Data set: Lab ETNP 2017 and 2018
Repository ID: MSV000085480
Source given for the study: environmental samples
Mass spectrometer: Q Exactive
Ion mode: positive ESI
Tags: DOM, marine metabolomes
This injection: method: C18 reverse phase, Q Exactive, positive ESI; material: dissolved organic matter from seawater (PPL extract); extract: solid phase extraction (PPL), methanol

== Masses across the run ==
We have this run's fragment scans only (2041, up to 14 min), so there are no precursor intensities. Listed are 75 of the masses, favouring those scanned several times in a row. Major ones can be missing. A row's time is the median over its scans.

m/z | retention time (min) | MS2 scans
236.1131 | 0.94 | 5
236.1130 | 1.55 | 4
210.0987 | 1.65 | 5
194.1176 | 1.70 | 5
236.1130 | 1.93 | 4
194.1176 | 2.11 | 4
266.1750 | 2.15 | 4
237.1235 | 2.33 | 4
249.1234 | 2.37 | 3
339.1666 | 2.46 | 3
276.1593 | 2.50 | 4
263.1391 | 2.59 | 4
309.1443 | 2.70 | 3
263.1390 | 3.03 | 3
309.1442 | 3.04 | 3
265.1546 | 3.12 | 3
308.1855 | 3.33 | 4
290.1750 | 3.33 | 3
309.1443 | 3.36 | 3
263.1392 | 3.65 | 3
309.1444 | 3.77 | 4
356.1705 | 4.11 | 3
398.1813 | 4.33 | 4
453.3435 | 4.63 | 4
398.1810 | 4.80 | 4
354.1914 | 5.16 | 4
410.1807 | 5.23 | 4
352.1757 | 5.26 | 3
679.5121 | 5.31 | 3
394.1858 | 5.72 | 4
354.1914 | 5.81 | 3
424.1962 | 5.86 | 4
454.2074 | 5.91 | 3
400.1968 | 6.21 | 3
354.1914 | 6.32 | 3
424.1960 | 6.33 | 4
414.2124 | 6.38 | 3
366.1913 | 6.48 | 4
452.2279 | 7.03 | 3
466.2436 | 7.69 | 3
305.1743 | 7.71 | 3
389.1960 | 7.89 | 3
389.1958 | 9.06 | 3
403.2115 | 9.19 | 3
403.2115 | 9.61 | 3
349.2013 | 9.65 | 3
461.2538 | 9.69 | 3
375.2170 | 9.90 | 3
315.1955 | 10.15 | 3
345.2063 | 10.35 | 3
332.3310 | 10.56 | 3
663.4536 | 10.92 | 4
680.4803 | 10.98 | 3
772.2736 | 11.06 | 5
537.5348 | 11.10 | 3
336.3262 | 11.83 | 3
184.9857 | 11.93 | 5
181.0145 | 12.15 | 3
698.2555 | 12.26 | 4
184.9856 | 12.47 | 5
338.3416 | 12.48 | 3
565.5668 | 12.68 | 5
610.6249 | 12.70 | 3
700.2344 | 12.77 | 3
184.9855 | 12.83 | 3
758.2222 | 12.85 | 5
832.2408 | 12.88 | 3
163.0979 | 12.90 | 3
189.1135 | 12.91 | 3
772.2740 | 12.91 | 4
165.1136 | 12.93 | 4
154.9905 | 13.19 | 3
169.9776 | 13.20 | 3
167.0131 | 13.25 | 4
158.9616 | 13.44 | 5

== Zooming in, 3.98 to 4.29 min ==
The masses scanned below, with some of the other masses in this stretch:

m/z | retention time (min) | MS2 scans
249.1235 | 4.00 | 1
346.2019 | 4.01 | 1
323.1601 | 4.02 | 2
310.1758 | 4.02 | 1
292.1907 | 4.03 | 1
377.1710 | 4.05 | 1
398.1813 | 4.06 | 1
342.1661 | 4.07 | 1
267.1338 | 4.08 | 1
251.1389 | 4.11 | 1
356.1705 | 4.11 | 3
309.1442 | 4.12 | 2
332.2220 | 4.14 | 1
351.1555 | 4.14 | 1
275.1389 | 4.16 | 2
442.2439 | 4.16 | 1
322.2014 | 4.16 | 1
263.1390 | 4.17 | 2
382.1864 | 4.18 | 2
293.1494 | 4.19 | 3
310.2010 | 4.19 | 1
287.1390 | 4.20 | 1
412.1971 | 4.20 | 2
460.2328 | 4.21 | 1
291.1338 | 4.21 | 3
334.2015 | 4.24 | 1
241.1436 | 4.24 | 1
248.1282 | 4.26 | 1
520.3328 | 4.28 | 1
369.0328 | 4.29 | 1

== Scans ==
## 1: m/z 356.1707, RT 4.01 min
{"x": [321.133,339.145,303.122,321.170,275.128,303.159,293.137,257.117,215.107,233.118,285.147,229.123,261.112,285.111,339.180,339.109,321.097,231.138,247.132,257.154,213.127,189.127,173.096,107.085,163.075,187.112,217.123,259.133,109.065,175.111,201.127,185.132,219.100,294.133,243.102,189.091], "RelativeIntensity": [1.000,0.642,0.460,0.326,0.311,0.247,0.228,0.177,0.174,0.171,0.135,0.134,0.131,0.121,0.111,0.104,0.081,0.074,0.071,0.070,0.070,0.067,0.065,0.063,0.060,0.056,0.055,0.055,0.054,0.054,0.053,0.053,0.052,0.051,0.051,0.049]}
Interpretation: Likely formula C17H22O7 ([M+NH4]+, ion C17H26NO7+).
Annotated peaks: m/z 339.145 C17H23O7+; m/z 321.133 C17H21O6+; m/z 303.122 C17H19O5+; m/z 294.133 C15H20NO5+; m/z 285.111 C17H17O4+; m/z 275.128 C16H19O4+; m/z 261.112 C15H17O4+; m/z 259.133 C16H19O3+; m/z 257.117 C16H17O3+; m/z 247.132 C15H19O3+; m/z 243.102 C15H15O3+; m/z 233.118 C14H17O3+; m/z 231.138 C15H19O2+; m/z 229.123 C15H17O2+; m/z 217.123 C14H17O2+; m/z 215.107 C14H15O2+; m/z 213.127 C15H17O+; m/z 201.127 C14H17O+; m/z 189.127 C13H17O+; m/z 189.091 C12H13O2+; m/z 187.112 C13H15O+; m/z 185.132 C14H17+; m/z 175.111 C12H15O+; m/z 173.096 C12H13O+; m/z 163.075 C10H11O2+; m/z 109.065 C7H9O+; m/z 107.085 C8H11+

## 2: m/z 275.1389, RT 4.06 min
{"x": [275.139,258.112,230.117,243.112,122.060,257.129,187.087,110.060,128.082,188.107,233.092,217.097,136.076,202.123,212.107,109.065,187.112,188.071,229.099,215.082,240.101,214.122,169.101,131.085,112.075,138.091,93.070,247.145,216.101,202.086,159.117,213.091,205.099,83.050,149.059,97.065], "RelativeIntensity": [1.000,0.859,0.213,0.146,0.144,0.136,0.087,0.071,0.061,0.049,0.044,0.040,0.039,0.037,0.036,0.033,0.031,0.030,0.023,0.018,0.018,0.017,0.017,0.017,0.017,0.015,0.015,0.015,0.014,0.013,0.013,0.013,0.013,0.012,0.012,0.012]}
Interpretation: Composition C15H19N2O3+; not identified further.
Annotated peaks: m/z 275.139 C15H19N2O3+ precursor; m/z 258.112 C15H16NO3+; m/z 257.129 C15H17N2O2+; m/z 243.112 C14H15N2O2+; m/z 233.092 C12H13N2O3+; m/z 230.117 C14H16NO2+; m/z 217.097 C12H13N2O2+; m/z 212.107 C14H14NO+; m/z 202.123 C13H16NO+; m/z 188.107 C12H14NO+; m/z 187.087 C11H11N2O+; m/z 136.076 C8H10NO+; m/z 122.060 C7H8NO+; m/z 110.060 C6H8NO+

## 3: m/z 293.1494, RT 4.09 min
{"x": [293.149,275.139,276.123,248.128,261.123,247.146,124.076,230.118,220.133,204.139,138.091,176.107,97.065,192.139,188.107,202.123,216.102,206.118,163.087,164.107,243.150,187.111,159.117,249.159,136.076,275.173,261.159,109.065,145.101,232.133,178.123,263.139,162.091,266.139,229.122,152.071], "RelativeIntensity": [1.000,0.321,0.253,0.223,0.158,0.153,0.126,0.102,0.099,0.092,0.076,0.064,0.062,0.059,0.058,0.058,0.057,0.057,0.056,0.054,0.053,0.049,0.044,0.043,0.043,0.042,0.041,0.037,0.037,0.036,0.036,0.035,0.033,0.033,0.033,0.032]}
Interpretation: Composition C15H21N2O4+; not identified further.
Annotated peaks: m/z 293.149 C15H21N2O4+ precursor; m/z 276.123 C15H18NO4+; m/z 275.139 C15H19N2O3+; m/z 266.139 C14H20NO4+; m/z 263.139 C14H19N2O3+; m/z 261.123 C14H17N2O3+; m/z 249.159 C14H21N2O2+; m/z 248.128 C14H18NO3+; m/z 232.133 C14H18NO2+; m/z 230.118 C14H16NO2+; m/z 220.133 C13H18NO2+; m/z 216.102 C13H14NO2+; m/z 206.118 C12H16NO2+; m/z 204.139 C13H18NO+; m/z 202.123 C13H16NO+; m/z 192.139 C12H18NO+; m/z 188.107 C12H14NO+; m/z 187.111 C13H15O+; m/z 178.123 C11H16NO+; m/z 176.107 C11H14NO+; m/z 164.107 C10H14NO+; m/z 163.087 C9H11N2O+; m/z 162.091 C10H12NO+; m/z 159.117 C12H15+; m/z 152.071 C8H10NO2+; m/z 145.101 C11H13+; m/z 138.091 C8H12NO+; m/z 136.076 C8H10NO+; m/z 124.076 C7H10NO+; m/z 109.065 C7H9O+; m/z 97.065 C6H9O+
Candidates for C15H20N2O4 [M+H]+, with the chance of each: Bripiodionen, CC(C)C1OC(=C2C(=O)C(CC(N)=O)N=C2O)C=CC1C 8%; Epiderstatin, CC1CC(C)C(O)=NC1=CC(=O)CC1CC(=O)N=C(O)C1 4%; not listed 88%

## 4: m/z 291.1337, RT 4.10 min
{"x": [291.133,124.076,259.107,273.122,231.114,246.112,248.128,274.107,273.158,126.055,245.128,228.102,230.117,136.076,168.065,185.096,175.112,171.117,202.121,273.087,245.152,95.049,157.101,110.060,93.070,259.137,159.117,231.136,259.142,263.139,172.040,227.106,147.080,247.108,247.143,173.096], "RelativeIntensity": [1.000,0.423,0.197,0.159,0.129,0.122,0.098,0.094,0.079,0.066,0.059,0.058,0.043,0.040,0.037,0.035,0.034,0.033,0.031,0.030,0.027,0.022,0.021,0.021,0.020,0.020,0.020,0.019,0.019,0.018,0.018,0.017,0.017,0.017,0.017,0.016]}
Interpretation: Composition C15H19N2O4+; not identified further.
Annotated peaks: m/z 291.133 C15H19N2O4+ precursor; m/z 274.107 C15H16NO4+; m/z 263.139 C14H19N2O3+; m/z 259.107 C14H15N2O3+; m/z 248.128 C14H18NO3+; m/z 246.112 C14H16NO3+; m/z 245.128 C14H17N2O2+; m/z 230.117 C14H16NO2+; m/z 228.102 C14H14NO2+; m/z 185.096 C13H13O+; m/z 175.112 C12H15O+; m/z 172.040 C10H6NO2+; m/z 171.117 C13H15+; m/z 168.065 C8H10NO3+; m/z 159.117 C12H15+; m/z 157.101 C12H13+; m/z 147.080 C10H11O+; m/z 136.076 C8H10NO+; m/z 126.055 C6H8NO2+; m/z 124.076 C7H10NO+; m/z 110.060 C6H8NO+; m/z 95.049 C6H7O+; m/z 93.070 C7H9+

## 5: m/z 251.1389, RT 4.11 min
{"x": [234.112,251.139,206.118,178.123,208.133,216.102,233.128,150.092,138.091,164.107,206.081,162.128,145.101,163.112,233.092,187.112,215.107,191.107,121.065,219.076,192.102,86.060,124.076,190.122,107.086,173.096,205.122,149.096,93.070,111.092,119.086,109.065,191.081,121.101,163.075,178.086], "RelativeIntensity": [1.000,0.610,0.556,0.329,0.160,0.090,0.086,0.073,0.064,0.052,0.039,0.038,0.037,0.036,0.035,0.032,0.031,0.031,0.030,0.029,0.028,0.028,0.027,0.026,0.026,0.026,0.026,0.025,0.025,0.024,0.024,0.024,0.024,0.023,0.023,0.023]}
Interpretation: Likely formula C13H18N2O3 ([M+H]+, ion C13H19N2O3+).
Annotated peaks: m/z 251.139 C13H19N2O3+ precursor; m/z 234.112 C13H16NO3+; m/z 233.128 C13H17N2O2+; m/z 216.102 C13H14NO2+; m/z 208.133 C12H18NO2+; m/z 206.118 C12H16NO2+; m/z 178.123 C11H16NO+; m/z 164.107 C10H14NO+; m/z 150.092 C9H12NO+; m/z 138.091 C8H12NO+

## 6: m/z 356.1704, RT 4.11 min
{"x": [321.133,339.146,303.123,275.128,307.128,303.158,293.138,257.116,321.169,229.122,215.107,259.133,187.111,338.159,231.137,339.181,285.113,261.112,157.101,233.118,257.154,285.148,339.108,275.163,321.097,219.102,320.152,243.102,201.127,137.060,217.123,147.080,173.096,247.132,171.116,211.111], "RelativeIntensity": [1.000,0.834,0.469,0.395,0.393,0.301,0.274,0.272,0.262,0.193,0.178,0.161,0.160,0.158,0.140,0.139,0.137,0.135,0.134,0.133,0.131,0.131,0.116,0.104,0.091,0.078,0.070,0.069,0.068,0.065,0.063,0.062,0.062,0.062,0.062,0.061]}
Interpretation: Likely formula C17H22O7 ([M+NH4]+, ion C17H26NO7+).
Annotated peaks: m/z 338.159 C17H24NO6+; m/z 321.133 C17H21O6+; m/z 303.123 C17H19O5+; m/z 293.138 C16H21O5+; m/z 285.113 C17H17O4+; m/z 275.128 C16H19O4+; m/z 261.112 C15H17O4+; m/z 259.133 C16H19O3+; m/z 257.116 C16H17O3+; m/z 247.132 C15H19O3+; m/z 243.102 C15H15O3+; m/z 233.118 C14H17O3+; m/z 229.122 C15H17O2+; m/z 219.102 C13H15O3+; m/z 217.123 C14H17O2+; m/z 215.107 C14H15O2+; m/z 211.111 C15H15O+; m/z 201.127 C14H17O+; m/z 187.111 C13H15O+; m/z 173.096 C12H13O+; m/z 171.116 C13H15+; m/z 157.101 C12H13+; m/z 147.080 C10H11O+; m/z 137.060 C8H9O2+

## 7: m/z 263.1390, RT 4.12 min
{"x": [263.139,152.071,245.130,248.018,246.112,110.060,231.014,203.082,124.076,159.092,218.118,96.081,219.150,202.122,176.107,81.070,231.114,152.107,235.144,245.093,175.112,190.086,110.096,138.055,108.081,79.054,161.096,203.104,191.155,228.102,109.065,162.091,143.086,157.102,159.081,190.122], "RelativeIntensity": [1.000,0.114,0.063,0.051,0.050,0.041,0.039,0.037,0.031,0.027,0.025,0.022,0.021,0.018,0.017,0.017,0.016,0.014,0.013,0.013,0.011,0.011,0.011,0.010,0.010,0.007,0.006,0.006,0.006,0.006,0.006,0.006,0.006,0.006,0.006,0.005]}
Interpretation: Composition C14H19N2O3+; not identified further.
Annotated peaks: m/z 263.139 C14H19N2O3+ precursor; m/z 246.112 C14H16NO3+; m/z 235.144 C13H19N2O2+; m/z 228.102 C14H14NO2+; m/z 219.150 C13H19N2O+; m/z 218.118 C13H16NO2+; m/z 203.082 C11H11N2O2+; m/z 202.122 C13H16NO+; m/z 191.155 C12H19N2+; m/z 190.122 C12H16NO+; m/z 190.086 C11H12NO2+; m/z 176.107 C11H14NO+; m/z 175.112 C12H15O+; m/z 162.091 C10H12NO+; m/z 159.092 C10H11N2+; m/z 159.081 C11H11O+; m/z 157.102 C12H13+; m/z 152.107 C9H14NO+; m/z 152.071 C8H10NO2+; m/z 143.086 C11H11+; m/z 138.055 C7H8NO2+; m/z 124.076 C7H10NO+; m/z 110.096 C7H12N+; m/z 110.060 C6H8NO+; m/z 109.065 C7H9O+; m/z 108.081 C7H10N+; m/z 96.081 C6H10N+; m/z 81.070 C6H9+; m/z 79.054 C6H7+

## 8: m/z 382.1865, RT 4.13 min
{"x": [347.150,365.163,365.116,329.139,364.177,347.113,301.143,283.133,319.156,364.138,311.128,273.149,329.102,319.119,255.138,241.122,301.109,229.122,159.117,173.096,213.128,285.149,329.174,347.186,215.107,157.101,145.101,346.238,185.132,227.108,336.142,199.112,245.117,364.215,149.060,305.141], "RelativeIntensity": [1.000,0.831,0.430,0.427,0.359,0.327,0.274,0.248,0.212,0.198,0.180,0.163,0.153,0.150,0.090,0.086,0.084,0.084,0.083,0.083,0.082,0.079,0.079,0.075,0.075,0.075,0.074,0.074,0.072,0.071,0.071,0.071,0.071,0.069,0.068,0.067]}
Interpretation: Mass differences fit H2O to 364.177, H2O + NH3 to 347.150. Small ions: 159.117 C12H15+, 157.101 C12H13+, 145.101 C11H13+. No confident formula. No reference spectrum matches.

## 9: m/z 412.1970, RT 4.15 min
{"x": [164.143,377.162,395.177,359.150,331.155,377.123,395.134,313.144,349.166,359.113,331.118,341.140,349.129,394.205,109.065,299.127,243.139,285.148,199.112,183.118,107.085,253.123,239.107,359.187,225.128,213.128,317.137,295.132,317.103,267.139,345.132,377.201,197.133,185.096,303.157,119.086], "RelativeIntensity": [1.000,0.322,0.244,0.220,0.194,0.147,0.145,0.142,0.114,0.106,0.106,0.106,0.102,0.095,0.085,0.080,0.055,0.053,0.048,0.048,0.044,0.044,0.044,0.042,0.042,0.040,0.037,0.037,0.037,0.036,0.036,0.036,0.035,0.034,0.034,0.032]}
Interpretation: Composition C20H30NO8+; not identified further.
Annotated peaks: m/z 359.150 C20H23O6+; m/z 349.129 C18H21O7+; m/z 331.155 C19H23O5+; m/z 331.118 C18H19O6+; m/z 313.144 C19H21O4+; m/z 299.127 C18H19O4+; m/z 285.148 C18H21O3+; m/z 253.123 C17H17O2+; m/z 243.139 C16H19O2+; m/z 225.128 C16H17O+; m/z 199.112 C14H15O+; m/z 183.118 C14H15+; m/z 164.143 C11H18N+; m/z 109.065 C7H9O+; m/z 107.085 C8H11+

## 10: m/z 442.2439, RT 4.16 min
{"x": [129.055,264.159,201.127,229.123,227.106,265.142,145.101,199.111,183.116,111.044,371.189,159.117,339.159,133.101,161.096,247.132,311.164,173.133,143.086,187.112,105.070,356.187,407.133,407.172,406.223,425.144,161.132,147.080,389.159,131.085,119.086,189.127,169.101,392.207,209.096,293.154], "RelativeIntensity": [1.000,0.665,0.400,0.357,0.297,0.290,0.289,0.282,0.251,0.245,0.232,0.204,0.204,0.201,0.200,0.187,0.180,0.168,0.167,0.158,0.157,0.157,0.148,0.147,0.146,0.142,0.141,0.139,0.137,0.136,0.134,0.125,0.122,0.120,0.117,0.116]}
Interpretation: Composition C22H36NO8+; not identified further.
Annotated peaks: m/z 406.223 C22H32NO6+; m/z 392.207 C21H30NO6+; m/z 339.159 C21H23O4+; m/z 311.164 C20H23O3+; m/z 293.154 C20H21O2+; m/z 264.159 C15H22NO3+; m/z 247.132 C15H19O3+; m/z 229.123 C15H17O2+; m/z 227.106 C15H15O2+; m/z 209.096 C15H13O+; m/z 201.127 C14H17O+; m/z 199.111 C14H15O+; m/z 189.127 C13H17O+; m/z 187.112 C13H15O+; m/z 183.116 C14H15+; m/z 173.133 C13H17+; m/z 169.101 C13H13+; m/z 161.132 C12H17+; m/z 161.096 C11H13O+; m/z 159.117 C12H15+; m/z 147.080 C10H11O+; m/z 145.101 C11H13+; m/z 143.086 C11H11+; m/z 133.101 C10H13+; m/z 131.085 C10H11+; m/z 129.055 C6H9O3+; m/z 119.086 C9H11+; m/z 111.044 C6H7O2+; m/z 105.070 C8H9+

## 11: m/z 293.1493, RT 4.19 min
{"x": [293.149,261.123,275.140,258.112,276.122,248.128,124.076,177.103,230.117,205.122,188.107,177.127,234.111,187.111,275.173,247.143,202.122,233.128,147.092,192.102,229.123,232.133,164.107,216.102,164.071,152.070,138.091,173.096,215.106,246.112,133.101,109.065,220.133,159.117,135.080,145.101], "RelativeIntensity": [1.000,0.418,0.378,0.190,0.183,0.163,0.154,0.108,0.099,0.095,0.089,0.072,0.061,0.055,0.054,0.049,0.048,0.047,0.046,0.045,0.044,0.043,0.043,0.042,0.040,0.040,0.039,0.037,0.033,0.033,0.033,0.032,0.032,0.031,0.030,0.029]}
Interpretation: Composition C15H21N2O4+; not identified further.
Annotated peaks: m/z 293.149 C15H21N2O4+ precursor; m/z 276.122 C15H18NO4+; m/z 275.140 C15H19N2O3+; m/z 261.123 C14H17N2O3+; m/z 258.112 C15H16NO3+; m/z 248.128 C14H18NO3+; m/z 247.143 C14H19N2O2+; m/z 246.112 C14H16NO3+; m/z 233.128 C13H17N2O2+; m/z 232.133 C14H18NO2+; m/z 230.117 C14H16NO2+; m/z 220.133 C13H18NO2+; m/z 216.102 C13H14NO2+; m/z 215.106 C14H15O2+; m/z 205.122 C13H17O2+; m/z 202.122 C13H16NO+; m/z 192.102 C11H14NO2+; m/z 188.107 C12H14NO+; m/z 187.111 C13H15O+; m/z 177.127 C12H17O+; m/z 177.103 C10H13N2O+; m/z 173.096 C12H13O+; m/z 164.107 C10H14NO+; m/z 164.071 C9H10NO2+; m/z 159.117 C12H15+; m/z 152.070 C8H10NO2+; m/z 147.092 C9H11N2+; m/z 145.101 C11H13+; m/z 138.091 C8H12NO+; m/z 135.080 C9H11O+; m/z 133.101 C10H13+; m/z 124.076 C7H10NO+; m/z 109.065 C7H9O+

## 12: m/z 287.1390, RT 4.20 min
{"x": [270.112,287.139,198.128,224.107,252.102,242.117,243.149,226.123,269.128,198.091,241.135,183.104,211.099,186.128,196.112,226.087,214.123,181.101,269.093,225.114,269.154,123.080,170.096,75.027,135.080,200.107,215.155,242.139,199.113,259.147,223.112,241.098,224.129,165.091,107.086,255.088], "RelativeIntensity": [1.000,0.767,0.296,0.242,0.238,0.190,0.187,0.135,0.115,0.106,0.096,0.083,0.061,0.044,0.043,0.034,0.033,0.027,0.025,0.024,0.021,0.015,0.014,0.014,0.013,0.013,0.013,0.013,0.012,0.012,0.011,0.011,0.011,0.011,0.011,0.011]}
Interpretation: Composition C16H19N2O3+; not identified further.
Annotated peaks: m/z 287.139 C16H19N2O3+ precursor; m/z 270.112 C16H16NO3+; m/z 269.128 C16H17N2O2+; m/z 252.102 C16H14NO2+; m/z 243.149 C15H19N2O+; m/z 242.117 C15H16NO2+; m/z 226.123 C15H16NO+; m/z 224.107 C15H14NO+; m/z 198.128 C14H16N+; m/z 198.091 C13H12NO+; m/z 196.112 C14H14N+; m/z 186.128 C13H16N+

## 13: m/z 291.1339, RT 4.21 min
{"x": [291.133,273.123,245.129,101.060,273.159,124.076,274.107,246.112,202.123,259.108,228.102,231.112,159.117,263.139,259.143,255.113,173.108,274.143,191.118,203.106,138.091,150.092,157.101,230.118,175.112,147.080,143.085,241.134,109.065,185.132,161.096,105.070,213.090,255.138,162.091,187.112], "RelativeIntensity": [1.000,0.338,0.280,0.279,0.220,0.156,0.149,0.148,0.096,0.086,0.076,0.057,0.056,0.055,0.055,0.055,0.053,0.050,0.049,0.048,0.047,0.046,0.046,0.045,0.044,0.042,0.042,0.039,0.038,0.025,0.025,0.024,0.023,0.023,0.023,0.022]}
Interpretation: Composition C15H19N2O4+; not identified further.
Annotated peaks: m/z 291.133 C15H19N2O4+ precursor; m/z 274.107 C15H16NO4+; m/z 273.123 C15H17N2O3+; m/z 263.139 C14H19N2O3+; m/z 259.108 C14H15N2O3+; m/z 255.113 C15H15N2O2+; m/z 246.112 C14H16NO3+; m/z 245.129 C14H17N2O2+; m/z 231.112 C13H15N2O2+; m/z 230.118 C14H16NO2+; m/z 228.102 C14H14NO2+; m/z 213.090 C14H13O2+; m/z 203.106 C13H15O2+; m/z 202.123 C13H16NO+; m/z 191.118 C11H15N2O+; m/z 187.112 C13H15O+; m/z 185.132 C14H17+; m/z 175.112 C12H15O+; m/z 173.108 C11H13N2+; m/z 162.091 C10H12NO+; m/z 161.096 C11H13O+; m/z 159.117 C12H15+; m/z 157.101 C12H13+; m/z 150.092 C9H12NO+; m/z 147.080 C10H11O+; m/z 143.085 C11H11+; m/z 138.091 C8H12NO+; m/z 124.076 C7H10NO+; m/z 109.065 C7H9O+; m/z 105.070 C8H9+; m/z 101.060 C5H9O2+

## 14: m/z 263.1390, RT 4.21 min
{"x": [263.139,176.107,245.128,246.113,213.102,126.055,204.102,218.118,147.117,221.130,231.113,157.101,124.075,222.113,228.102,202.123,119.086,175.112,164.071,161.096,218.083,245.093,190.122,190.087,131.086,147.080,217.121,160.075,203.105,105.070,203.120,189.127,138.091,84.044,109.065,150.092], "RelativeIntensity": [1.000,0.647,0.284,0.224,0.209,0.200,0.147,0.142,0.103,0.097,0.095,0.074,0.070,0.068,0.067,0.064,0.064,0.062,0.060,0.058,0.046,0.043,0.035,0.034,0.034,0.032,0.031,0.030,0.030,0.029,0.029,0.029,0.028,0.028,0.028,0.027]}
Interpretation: Composition C14H19N2O3+; not identified further.
Annotated peaks: m/z 263.139 C14H19N2O3+ precursor; m/z 246.113 C14H16NO3+; m/z 245.128 C14H17N2O2+; m/z 231.113 C13H15N2O2+; m/z 228.102 C14H14NO2+; m/z 222.113 C12H16NO3+; m/z 218.118 C13H16NO2+; m/z 213.102 C13H13N2O+; m/z 204.102 C12H14NO2+; m/z 202.123 C13H16NO+; m/z 190.122 C12H16NO+; m/z 190.087 C11H12NO2+; m/z 189.127 C13H17O+; m/z 176.107 C11H14NO+; m/z 175.112 C12H15O+; m/z 164.071 C9H10NO2+; m/z 161.096 C11H13O+; m/z 160.075 C10H10NO+; m/z 157.101 C12H13+; m/z 150.092 C9H12NO+; m/z 147.117 C11H15+; m/z 147.080 C10H11O+; m/z 138.091 C8H12NO+; m/z 131.086 C10H11+; m/z 126.055 C6H8NO2+; m/z 124.075 C7H10NO+; m/z 119.086 C9H11+; m/z 109.065 C7H9O+; m/z 105.070 C8H9+; m/z 84.044 C4H6NO+

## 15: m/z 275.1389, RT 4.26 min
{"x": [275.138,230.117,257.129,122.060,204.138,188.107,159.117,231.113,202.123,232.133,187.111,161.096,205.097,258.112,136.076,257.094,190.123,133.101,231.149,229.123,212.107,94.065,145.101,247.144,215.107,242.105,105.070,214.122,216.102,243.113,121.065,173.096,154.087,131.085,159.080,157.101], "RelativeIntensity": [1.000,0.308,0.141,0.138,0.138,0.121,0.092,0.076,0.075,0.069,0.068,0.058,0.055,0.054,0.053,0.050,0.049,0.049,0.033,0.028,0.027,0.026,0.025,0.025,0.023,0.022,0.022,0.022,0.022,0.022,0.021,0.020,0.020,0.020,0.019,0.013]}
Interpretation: Best ion formula, uncertain: C15H19N2O3+.
Annotated peaks: m/z 275.138 C15H19N2O3+ precursor; m/z 258.112 C15H16NO3+; m/z 257.129 C15H17N2O2+; m/z 247.144 C14H19N2O2+; m/z 243.113 C14H15N2O2+; m/z 232.133 C14H18NO2+; m/z 231.149 C14H19N2O+; m/z 231.113 C13H15N2O2+; m/z 230.117 C14H16NO2+; m/z 216.102 C13H14NO2+; m/z 215.107 C14H15O2+; m/z 214.122 C14H16NO+; m/z 212.107 C14H14NO+; m/z 205.097 C11H13N2O2+; m/z 204.138 C13H18NO+; m/z 202.123 C13H16NO+; m/z 190.123 C12H16NO+; m/z 188.107 C12H14NO+; m/z 187.111 C13H15O+; m/z 173.096 C12H13O+; m/z 161.096 C11H13O+; m/z 159.117 C12H15+; m/z 159.080 C11H11O+; m/z 157.101 C12H13+; m/z 154.087 C8H12NO2+; m/z 145.101 C11H13+; m/z 136.076 C8H10NO+; m/z 133.101 C10H13+; m/z 131.085 C10H11+; m/z 122.060 C7H8NO+; m/z 121.065 C8H9O+; m/z 105.070 C8H9+; m/z 94.065 C6H8N+

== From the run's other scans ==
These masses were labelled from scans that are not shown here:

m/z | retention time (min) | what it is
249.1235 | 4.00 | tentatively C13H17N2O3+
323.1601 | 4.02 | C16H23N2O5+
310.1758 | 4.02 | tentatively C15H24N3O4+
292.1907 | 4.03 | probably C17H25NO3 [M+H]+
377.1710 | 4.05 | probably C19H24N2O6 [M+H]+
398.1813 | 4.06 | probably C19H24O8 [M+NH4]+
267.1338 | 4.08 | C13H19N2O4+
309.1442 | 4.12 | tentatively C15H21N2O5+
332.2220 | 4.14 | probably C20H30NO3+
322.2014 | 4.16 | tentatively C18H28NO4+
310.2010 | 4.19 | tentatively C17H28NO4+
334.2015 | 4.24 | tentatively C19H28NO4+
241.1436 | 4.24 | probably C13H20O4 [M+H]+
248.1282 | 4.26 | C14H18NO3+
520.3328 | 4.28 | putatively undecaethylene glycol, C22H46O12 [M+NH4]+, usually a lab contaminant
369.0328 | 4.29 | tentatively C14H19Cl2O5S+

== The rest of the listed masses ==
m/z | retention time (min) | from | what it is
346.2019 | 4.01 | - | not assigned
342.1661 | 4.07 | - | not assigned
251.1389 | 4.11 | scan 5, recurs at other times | probably C13H18N2O3 [M+H]+ (perhaps background, or a peak's tail)
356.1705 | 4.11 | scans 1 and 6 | probably C17H22O7 [M+NH4]+
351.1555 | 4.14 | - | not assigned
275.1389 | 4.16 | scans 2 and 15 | C15H19N2O3+
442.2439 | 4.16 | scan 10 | C22H36NO8+
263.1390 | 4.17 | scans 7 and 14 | C14H19N2O3+
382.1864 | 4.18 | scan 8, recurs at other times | not assigned (perhaps background, or a peak's tail)
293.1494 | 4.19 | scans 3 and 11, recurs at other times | C15H21N2O4+ (perhaps background, or a peak's tail)
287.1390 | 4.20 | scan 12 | C16H19N2O3+
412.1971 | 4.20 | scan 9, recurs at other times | C20H30NO8+ (perhaps background, or a peak's tail)
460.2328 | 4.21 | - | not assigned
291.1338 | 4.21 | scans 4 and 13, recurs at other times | C15H19N2O4+ (perhaps background, or a peak's tail)